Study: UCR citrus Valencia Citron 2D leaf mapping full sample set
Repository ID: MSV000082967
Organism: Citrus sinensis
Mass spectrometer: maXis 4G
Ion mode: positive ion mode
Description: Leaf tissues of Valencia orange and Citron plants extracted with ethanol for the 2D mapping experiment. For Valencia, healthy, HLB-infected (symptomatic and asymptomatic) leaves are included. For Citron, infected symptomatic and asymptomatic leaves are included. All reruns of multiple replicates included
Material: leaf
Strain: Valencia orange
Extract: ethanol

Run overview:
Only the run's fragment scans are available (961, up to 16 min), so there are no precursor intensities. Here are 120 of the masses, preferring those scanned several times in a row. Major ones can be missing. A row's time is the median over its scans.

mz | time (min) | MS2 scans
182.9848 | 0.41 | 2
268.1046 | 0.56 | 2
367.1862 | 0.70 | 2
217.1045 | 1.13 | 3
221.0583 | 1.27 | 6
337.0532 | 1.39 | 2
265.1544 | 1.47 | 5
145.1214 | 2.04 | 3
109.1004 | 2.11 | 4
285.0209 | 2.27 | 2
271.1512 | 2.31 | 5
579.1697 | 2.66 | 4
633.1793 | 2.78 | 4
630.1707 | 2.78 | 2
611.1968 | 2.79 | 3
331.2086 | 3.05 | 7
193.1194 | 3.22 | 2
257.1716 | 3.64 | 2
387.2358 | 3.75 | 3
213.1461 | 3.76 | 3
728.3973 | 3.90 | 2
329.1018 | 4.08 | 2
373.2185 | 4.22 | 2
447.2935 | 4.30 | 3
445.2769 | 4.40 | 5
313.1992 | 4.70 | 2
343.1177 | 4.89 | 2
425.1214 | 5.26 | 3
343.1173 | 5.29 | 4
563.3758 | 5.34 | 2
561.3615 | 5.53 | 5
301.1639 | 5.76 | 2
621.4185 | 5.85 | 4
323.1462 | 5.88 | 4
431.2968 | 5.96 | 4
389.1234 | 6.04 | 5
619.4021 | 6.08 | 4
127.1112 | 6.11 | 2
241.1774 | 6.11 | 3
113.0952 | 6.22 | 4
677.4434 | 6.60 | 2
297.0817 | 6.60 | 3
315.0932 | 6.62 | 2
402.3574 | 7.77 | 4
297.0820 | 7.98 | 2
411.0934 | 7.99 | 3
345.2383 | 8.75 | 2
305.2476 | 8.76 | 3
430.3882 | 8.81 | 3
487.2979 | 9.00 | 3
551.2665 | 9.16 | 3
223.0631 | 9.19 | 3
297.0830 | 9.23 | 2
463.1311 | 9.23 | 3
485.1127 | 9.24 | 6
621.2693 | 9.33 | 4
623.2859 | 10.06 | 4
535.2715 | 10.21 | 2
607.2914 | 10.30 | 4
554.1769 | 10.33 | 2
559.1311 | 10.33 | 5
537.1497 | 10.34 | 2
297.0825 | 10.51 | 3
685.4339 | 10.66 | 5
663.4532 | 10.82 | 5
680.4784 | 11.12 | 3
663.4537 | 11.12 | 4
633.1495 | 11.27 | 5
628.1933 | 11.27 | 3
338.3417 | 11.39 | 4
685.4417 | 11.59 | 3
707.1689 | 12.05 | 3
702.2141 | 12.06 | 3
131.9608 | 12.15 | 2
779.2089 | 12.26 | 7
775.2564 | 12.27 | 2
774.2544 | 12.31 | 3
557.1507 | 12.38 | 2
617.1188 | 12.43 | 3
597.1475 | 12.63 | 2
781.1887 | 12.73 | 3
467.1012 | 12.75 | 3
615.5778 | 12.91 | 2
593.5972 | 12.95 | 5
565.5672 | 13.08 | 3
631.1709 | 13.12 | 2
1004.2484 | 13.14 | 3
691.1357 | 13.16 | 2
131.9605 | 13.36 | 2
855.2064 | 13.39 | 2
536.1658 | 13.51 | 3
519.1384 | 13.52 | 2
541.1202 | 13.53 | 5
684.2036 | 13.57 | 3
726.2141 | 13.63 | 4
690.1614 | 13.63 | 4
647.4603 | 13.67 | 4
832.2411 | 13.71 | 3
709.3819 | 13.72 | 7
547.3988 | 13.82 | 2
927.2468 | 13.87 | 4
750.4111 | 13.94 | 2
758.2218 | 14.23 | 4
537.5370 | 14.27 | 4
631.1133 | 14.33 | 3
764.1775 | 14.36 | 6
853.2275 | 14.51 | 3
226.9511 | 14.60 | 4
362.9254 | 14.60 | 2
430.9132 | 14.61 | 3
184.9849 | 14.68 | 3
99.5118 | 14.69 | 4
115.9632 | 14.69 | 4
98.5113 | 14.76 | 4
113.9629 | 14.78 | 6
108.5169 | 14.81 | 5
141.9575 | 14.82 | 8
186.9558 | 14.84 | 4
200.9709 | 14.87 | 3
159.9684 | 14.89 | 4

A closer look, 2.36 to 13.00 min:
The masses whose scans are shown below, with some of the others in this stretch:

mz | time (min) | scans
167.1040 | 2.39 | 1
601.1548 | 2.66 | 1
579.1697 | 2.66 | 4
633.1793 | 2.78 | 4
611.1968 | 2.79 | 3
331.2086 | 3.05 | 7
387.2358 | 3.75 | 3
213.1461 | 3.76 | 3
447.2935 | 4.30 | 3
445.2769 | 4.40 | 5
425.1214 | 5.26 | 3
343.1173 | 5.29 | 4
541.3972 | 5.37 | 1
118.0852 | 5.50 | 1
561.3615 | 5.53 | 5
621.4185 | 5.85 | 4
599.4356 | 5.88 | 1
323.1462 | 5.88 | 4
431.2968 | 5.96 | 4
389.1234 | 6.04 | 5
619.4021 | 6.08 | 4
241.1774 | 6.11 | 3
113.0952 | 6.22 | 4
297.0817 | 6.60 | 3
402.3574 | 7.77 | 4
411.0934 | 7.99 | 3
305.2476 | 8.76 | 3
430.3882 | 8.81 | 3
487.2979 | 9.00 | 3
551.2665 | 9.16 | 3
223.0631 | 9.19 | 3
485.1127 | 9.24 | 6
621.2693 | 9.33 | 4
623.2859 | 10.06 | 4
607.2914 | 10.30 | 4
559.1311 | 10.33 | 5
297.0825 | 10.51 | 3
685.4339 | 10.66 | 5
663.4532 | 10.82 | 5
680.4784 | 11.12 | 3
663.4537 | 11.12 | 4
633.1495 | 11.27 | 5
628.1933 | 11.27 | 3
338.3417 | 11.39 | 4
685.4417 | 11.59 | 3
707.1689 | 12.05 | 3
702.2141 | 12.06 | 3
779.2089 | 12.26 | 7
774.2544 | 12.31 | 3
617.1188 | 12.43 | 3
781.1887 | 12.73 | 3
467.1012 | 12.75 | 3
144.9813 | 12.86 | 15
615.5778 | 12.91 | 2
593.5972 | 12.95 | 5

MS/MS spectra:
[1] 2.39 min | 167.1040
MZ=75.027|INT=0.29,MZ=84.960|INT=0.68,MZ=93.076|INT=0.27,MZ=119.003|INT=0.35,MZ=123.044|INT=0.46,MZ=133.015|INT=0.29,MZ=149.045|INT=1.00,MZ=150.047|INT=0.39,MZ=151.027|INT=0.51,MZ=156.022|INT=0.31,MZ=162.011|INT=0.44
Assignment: Best ion formula, uncertain: C6H11N6+. This scan alone may not settle the call.

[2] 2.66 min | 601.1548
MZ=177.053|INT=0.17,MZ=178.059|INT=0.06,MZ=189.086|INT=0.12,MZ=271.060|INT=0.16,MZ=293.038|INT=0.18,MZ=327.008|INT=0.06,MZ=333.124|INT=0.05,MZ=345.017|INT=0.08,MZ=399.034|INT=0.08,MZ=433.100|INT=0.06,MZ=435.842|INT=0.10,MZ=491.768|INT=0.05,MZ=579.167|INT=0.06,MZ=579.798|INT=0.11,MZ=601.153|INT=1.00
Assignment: Best ion formula, uncertain: C27H30NaO14+. Confidence 0.63.
Peaks: m/z 601.153 precursor | m/z 433.100 C17H21O13+ (loss of C10H9NaO) | m/z 333.124 C25H17O+ | m/z 327.008 C14H8NaO8+ | m/z 271.060 C15H11O5+

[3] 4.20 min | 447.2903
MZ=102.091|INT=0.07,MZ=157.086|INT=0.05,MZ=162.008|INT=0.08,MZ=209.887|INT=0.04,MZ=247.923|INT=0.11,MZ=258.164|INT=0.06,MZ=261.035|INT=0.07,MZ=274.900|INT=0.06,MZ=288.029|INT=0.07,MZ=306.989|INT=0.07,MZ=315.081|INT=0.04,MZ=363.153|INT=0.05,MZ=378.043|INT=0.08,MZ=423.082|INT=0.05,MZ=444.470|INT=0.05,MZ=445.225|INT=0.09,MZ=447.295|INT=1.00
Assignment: Best ion formula, uncertain: C21H44NaO8+. Another ion of the same compound would help confirm this.

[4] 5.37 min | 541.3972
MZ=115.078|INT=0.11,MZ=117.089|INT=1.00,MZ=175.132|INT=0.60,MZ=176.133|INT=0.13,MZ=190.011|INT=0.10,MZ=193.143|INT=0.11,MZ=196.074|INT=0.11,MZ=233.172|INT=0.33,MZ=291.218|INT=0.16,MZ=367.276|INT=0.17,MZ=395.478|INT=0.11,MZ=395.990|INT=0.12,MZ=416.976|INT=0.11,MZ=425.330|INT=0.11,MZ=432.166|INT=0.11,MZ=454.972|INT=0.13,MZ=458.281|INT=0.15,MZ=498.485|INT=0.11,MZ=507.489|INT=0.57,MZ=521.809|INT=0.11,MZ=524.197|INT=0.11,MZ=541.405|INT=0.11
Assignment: [M+H]+ of C27H56O10, probably PPG (9), CC(O)COC(C)COC(C)COC(C)COC(C)COC(C)COC(C)COC(C)COC(C)CO.

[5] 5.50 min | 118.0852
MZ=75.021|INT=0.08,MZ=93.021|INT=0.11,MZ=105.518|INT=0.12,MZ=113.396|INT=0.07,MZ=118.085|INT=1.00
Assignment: Best ion formula, uncertain: C5H12NO2+. This scan alone may not settle the call.

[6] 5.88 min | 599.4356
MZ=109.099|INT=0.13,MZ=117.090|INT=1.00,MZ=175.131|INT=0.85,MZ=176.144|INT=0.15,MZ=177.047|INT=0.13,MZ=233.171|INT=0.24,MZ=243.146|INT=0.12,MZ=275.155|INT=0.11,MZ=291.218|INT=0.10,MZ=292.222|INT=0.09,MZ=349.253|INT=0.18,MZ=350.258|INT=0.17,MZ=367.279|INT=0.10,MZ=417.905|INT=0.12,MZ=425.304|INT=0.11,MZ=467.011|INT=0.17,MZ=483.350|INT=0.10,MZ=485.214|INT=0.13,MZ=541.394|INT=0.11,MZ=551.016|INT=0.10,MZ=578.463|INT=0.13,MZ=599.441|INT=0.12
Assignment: Tentatively PPG (10), CC(O)COC(C)COC(C)COC(C)COC(C)COC(C)COC(C)COC(C)COC(C)COC(C)CO (C30H62O11, [M+H]+). Some main peaks are unassigned, so the spectrum may be mixed.

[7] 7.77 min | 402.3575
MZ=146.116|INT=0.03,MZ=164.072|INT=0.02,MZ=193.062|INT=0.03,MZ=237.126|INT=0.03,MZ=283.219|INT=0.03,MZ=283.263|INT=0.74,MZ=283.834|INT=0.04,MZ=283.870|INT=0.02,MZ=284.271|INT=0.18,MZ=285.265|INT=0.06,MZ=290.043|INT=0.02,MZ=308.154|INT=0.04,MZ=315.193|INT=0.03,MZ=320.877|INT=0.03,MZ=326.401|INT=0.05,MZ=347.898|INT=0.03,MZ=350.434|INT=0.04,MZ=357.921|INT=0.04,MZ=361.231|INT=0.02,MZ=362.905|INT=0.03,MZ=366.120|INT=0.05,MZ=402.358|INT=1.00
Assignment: Best ion formula, uncertain: C23H48NO4+. Confidence 0.69.
Peaks: m/z 402.358 precursor | m/z 283.263 C18H35O2+ (loss of C5H13NO2) | m/z 146.116 C7H16NO2+

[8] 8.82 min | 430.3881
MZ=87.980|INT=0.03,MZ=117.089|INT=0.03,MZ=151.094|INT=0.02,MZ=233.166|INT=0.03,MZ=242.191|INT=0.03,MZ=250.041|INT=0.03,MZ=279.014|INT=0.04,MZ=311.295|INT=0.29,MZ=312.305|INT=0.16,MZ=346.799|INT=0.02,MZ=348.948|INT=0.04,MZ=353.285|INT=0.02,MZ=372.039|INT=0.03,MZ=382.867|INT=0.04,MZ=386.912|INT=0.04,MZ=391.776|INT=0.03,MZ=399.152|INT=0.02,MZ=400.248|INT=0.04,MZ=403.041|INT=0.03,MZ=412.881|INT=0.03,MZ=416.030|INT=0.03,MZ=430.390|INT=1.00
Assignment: Best ion formula, uncertain: C25H52NO4+.

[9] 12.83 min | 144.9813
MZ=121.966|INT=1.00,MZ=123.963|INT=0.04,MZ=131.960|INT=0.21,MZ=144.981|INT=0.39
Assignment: Reads as inorganic or metal-containing ion. Confidence 0.80.

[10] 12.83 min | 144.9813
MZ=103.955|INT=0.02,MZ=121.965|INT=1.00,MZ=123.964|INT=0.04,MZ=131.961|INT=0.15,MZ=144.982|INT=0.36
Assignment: Reads as inorganic or metal-containing ion. Confidence 0.80.

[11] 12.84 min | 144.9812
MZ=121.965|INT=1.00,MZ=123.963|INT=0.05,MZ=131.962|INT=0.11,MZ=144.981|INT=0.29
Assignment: Reads as inorganic or metal-containing ion. Confidence 0.80.

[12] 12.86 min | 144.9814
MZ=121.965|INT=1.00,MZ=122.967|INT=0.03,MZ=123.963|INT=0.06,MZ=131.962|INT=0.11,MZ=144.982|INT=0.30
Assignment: Reads as inorganic or metal-containing ion. Confidence 0.80.

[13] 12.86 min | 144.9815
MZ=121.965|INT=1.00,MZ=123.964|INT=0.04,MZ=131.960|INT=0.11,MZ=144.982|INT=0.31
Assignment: Reads as inorganic or metal-containing ion. Confidence 0.80.

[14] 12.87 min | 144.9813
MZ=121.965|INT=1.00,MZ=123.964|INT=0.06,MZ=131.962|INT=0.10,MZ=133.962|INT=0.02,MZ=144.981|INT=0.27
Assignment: Reads as inorganic or metal-containing ion. Confidence 0.80.

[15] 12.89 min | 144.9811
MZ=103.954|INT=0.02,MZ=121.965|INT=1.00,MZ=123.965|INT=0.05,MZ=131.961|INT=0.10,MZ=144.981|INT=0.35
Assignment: Reads as inorganic or metal-containing ion. Confidence 0.80.

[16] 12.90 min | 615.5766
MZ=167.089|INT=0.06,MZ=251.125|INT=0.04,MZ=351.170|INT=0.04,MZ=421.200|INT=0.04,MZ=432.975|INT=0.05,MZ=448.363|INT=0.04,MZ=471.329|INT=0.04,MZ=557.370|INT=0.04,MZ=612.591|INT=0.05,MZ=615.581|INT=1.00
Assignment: Best ion formula, uncertain: C38H76N2NaO2+. Another ion of the same compound would help confirm this.

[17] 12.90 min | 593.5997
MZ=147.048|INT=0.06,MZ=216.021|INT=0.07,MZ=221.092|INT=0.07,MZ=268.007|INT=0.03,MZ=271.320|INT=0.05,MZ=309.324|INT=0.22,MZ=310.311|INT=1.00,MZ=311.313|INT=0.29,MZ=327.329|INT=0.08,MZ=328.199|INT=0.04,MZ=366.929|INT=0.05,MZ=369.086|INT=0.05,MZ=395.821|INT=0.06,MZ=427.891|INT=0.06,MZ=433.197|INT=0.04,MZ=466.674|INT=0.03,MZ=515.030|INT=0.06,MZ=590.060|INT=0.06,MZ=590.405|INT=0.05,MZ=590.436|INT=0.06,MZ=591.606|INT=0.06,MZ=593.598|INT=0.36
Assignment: Ion C38H77N2O2+, likely [M+H]+ of C38H76N2O2; structure open. This scan alone may not settle the call. Confidence 0.78.
Chance of each structure for C38H76N2O2 [M+H]+: CCCCCCCCCCCCCCCCCC(=O)NCCNC(=O)CCCCCCCCCCCCCCCCC 0.35 | CC(C)CCCCCCCCCCCCCCC(=O)NCCNC(=O)CCCCCCCCCCCCCCC(C)C 0.05 | other 0.60
Peaks: m/z 593.598 precursor | m/z 310.311 C20H40NO+ | m/z 309.324 C20H41N2+

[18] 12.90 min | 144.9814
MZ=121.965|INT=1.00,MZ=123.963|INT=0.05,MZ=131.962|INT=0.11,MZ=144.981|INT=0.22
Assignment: Reads as inorganic or metal-containing ion. Confidence 0.80.

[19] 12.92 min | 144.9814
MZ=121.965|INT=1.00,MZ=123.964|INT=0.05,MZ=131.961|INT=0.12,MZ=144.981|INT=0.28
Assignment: Reads as inorganic or metal-containing ion. Confidence 0.80.

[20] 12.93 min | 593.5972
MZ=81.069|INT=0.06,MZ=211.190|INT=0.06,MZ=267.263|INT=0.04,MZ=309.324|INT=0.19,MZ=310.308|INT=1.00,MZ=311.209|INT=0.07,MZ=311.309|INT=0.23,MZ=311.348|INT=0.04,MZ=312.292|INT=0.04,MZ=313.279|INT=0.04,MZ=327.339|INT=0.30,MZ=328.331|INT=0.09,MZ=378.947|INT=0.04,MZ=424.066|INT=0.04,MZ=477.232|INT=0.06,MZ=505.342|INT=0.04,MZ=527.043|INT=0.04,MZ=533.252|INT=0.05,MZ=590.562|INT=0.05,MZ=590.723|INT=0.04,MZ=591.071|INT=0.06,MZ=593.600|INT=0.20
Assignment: Ion C38H77N2O2+, likely [M+H]+ of C38H76N2O2; structure open. This scan alone may not settle the call. Confidence 0.78.
Chance of each structure for C38H76N2O2 [M+H]+: CCCCCCCCCCCCCCCCCC(=O)NCCNC(=O)CCCCCCCCCCCCCCCCC 0.35 | CC(C)CCCCCCCCCCCCCCC(=O)NCCNC(=O)CCCCCCCCCCCCCCC(C)C 0.05 | other 0.60
Peaks: m/z 593.600 precursor | m/z 327.339 C20H43N2O+ | m/z 310.308 C20H40NO+ | m/z 309.324 C20H41N2+ | m/z 81.069 C6H9+

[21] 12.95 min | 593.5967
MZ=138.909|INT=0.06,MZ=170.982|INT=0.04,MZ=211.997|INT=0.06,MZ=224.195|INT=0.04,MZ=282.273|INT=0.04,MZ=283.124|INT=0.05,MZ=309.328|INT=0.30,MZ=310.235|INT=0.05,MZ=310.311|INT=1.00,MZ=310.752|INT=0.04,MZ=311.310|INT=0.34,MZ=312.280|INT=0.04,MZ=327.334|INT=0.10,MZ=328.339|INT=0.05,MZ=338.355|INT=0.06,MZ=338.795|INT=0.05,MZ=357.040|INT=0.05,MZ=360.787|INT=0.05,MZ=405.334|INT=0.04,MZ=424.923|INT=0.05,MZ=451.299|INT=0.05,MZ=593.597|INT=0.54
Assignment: Ion C38H77N2O2+, likely [M+H]+ of C38H76N2O2; structure open. This scan alone may not settle the call. Confidence 0.77.
Chance of each structure for C38H76N2O2 [M+H]+: CCCCCCCCCCCCCCCCCC(=O)NCCNC(=O)CCCCCCCCCCCCCCCCC 0.31 | CC(C)CCCCCCCCCCCCCCC(=O)NCCNC(=O)CCCCCCCCCCCCCCC(C)C 0.05 | other 0.64
Peaks: m/z 593.597 precursor | m/z 327.334 C20H43N2O+ | m/z 310.311 C20H40NO+ | m/z 309.328 C20H41N2+

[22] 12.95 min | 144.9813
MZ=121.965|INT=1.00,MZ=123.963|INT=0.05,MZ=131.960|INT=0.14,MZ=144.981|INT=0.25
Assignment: Reads as inorganic or metal-containing ion. Confidence 0.80.

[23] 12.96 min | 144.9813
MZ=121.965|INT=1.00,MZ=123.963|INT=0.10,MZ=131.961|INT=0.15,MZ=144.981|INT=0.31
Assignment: Reads as inorganic or metal-containing ion. Confidence 0.80.

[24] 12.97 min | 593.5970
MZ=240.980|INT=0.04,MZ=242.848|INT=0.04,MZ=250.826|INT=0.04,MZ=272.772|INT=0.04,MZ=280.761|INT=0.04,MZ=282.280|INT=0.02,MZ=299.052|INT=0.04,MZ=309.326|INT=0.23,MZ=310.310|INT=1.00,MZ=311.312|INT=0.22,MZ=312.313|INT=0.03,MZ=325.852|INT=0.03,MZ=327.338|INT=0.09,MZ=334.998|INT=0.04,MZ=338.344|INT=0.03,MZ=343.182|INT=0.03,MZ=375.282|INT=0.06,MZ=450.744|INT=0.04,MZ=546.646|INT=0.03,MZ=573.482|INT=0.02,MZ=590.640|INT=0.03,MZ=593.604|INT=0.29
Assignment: Ion C38H77N2O2+, likely [M+H]+ of C38H76N2O2; structure open. This scan alone may not settle the call. Confidence 0.77.
Chance of each structure for C38H76N2O2 [M+H]+: CCCCCCCCCCCCCCCCCC(=O)NCCNC(=O)CCCCCCCCCCCCCCCCC 0.35 | CC(C)CCCCCCCCCCCCCCC(=O)NCCNC(=O)CCCCCCCCCCCCCCC(C)C 0.09 | other 0.56
Peaks: m/z 327.338 C20H43N2O+ | m/z 310.310 C20H40NO+ | m/z 309.326 C20H41N2+

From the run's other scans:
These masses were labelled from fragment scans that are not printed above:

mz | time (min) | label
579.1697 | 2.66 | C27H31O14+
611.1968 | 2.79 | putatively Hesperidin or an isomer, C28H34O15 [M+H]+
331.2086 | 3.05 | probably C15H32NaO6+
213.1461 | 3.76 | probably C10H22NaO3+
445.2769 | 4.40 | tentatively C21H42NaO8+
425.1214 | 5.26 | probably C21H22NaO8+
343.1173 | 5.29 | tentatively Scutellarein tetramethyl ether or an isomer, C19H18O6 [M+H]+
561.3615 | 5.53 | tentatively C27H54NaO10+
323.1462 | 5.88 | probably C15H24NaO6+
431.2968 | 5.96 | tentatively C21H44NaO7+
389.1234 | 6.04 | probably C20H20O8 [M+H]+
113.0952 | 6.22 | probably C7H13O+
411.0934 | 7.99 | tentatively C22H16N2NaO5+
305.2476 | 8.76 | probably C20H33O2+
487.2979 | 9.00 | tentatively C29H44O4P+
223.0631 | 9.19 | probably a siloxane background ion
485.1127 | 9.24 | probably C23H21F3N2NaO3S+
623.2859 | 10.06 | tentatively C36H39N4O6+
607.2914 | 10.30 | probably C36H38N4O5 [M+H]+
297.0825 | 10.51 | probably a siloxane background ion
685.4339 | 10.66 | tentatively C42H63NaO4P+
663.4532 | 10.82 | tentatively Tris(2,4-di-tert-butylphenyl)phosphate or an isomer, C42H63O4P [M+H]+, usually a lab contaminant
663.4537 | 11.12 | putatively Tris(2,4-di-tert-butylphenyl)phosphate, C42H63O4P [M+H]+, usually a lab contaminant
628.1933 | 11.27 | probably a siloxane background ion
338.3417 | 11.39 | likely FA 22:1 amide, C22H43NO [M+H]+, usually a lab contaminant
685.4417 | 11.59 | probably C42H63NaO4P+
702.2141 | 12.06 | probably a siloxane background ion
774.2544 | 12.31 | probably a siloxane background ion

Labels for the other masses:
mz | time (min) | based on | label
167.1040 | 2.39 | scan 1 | tentatively C6H11N6+
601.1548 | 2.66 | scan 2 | tentatively C27H30NaO14+
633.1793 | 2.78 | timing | probably [M+Na]+ of the molecule that gives 611.1968 (putatively Hesperidin or an isomer)
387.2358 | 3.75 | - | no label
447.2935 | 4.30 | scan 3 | tentatively C21H44NaO8+
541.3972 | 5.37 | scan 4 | likely PPG (9), C27H56O10 [M+H]+, usually a lab contaminant
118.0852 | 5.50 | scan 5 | tentatively C5H12NO2+
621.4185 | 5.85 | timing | probably [M+Na]+ of the molecule that gives 599.4356 (tentatively PPG (10)), usually a lab contaminant
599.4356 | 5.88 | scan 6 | tentatively PPG (10), C30H62O11 [M+H]+ (the spectrum may be mixed), usually a lab contaminant
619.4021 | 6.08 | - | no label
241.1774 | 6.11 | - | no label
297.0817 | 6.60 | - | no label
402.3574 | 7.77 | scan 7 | tentatively C23H48NO4+
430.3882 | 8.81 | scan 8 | tentatively C25H52NO4+
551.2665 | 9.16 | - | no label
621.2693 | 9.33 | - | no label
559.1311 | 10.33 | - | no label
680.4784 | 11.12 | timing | probably [M+NH4]+ of the molecule that gives 663.4537 (putatively Tris(2,4-di-tert-butylphenyl)phosphate), usually a lab contaminant
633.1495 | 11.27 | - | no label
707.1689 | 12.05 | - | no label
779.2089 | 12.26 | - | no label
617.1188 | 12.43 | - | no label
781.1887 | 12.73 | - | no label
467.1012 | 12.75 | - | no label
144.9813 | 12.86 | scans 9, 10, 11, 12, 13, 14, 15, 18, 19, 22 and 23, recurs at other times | probably an inorganic or metal-containing ion (perhaps background, or a peak's tail)
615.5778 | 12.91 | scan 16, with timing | probably [M+Na]+ of the molecule that gives 593.5972 (C38H76N2O2)
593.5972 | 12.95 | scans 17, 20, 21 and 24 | probably C38H76N2O2 [M+H]+

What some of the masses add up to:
- At 2.79 min, 2 masses probably come from one molecule, putatively Hesperidin or an isomer (C28H34O15): 611.1968 [M+H]+ and 633.1793 [M+Na]+.
- At 5.88 min, 2 masses probably come from one molecule, tentatively PPG (10) (C30H62O11), usually a lab contaminant: 599.4356 [M+H]+ and 621.4185 [M+Na]+.
- At 11.12 min, 2 masses probably come from one molecule, putatively Tris(2,4-di-tert-butylphenyl)phosphate (C42H63O4P), usually a lab contaminant: 663.4537 [M+H]+ and 680.4784 [M+NH4]+.
- At 12.95 min, 2 masses probably come from one molecule, C38H76N2O2: 593.5972 [M+H]+ and 615.5778 [M+Na]+.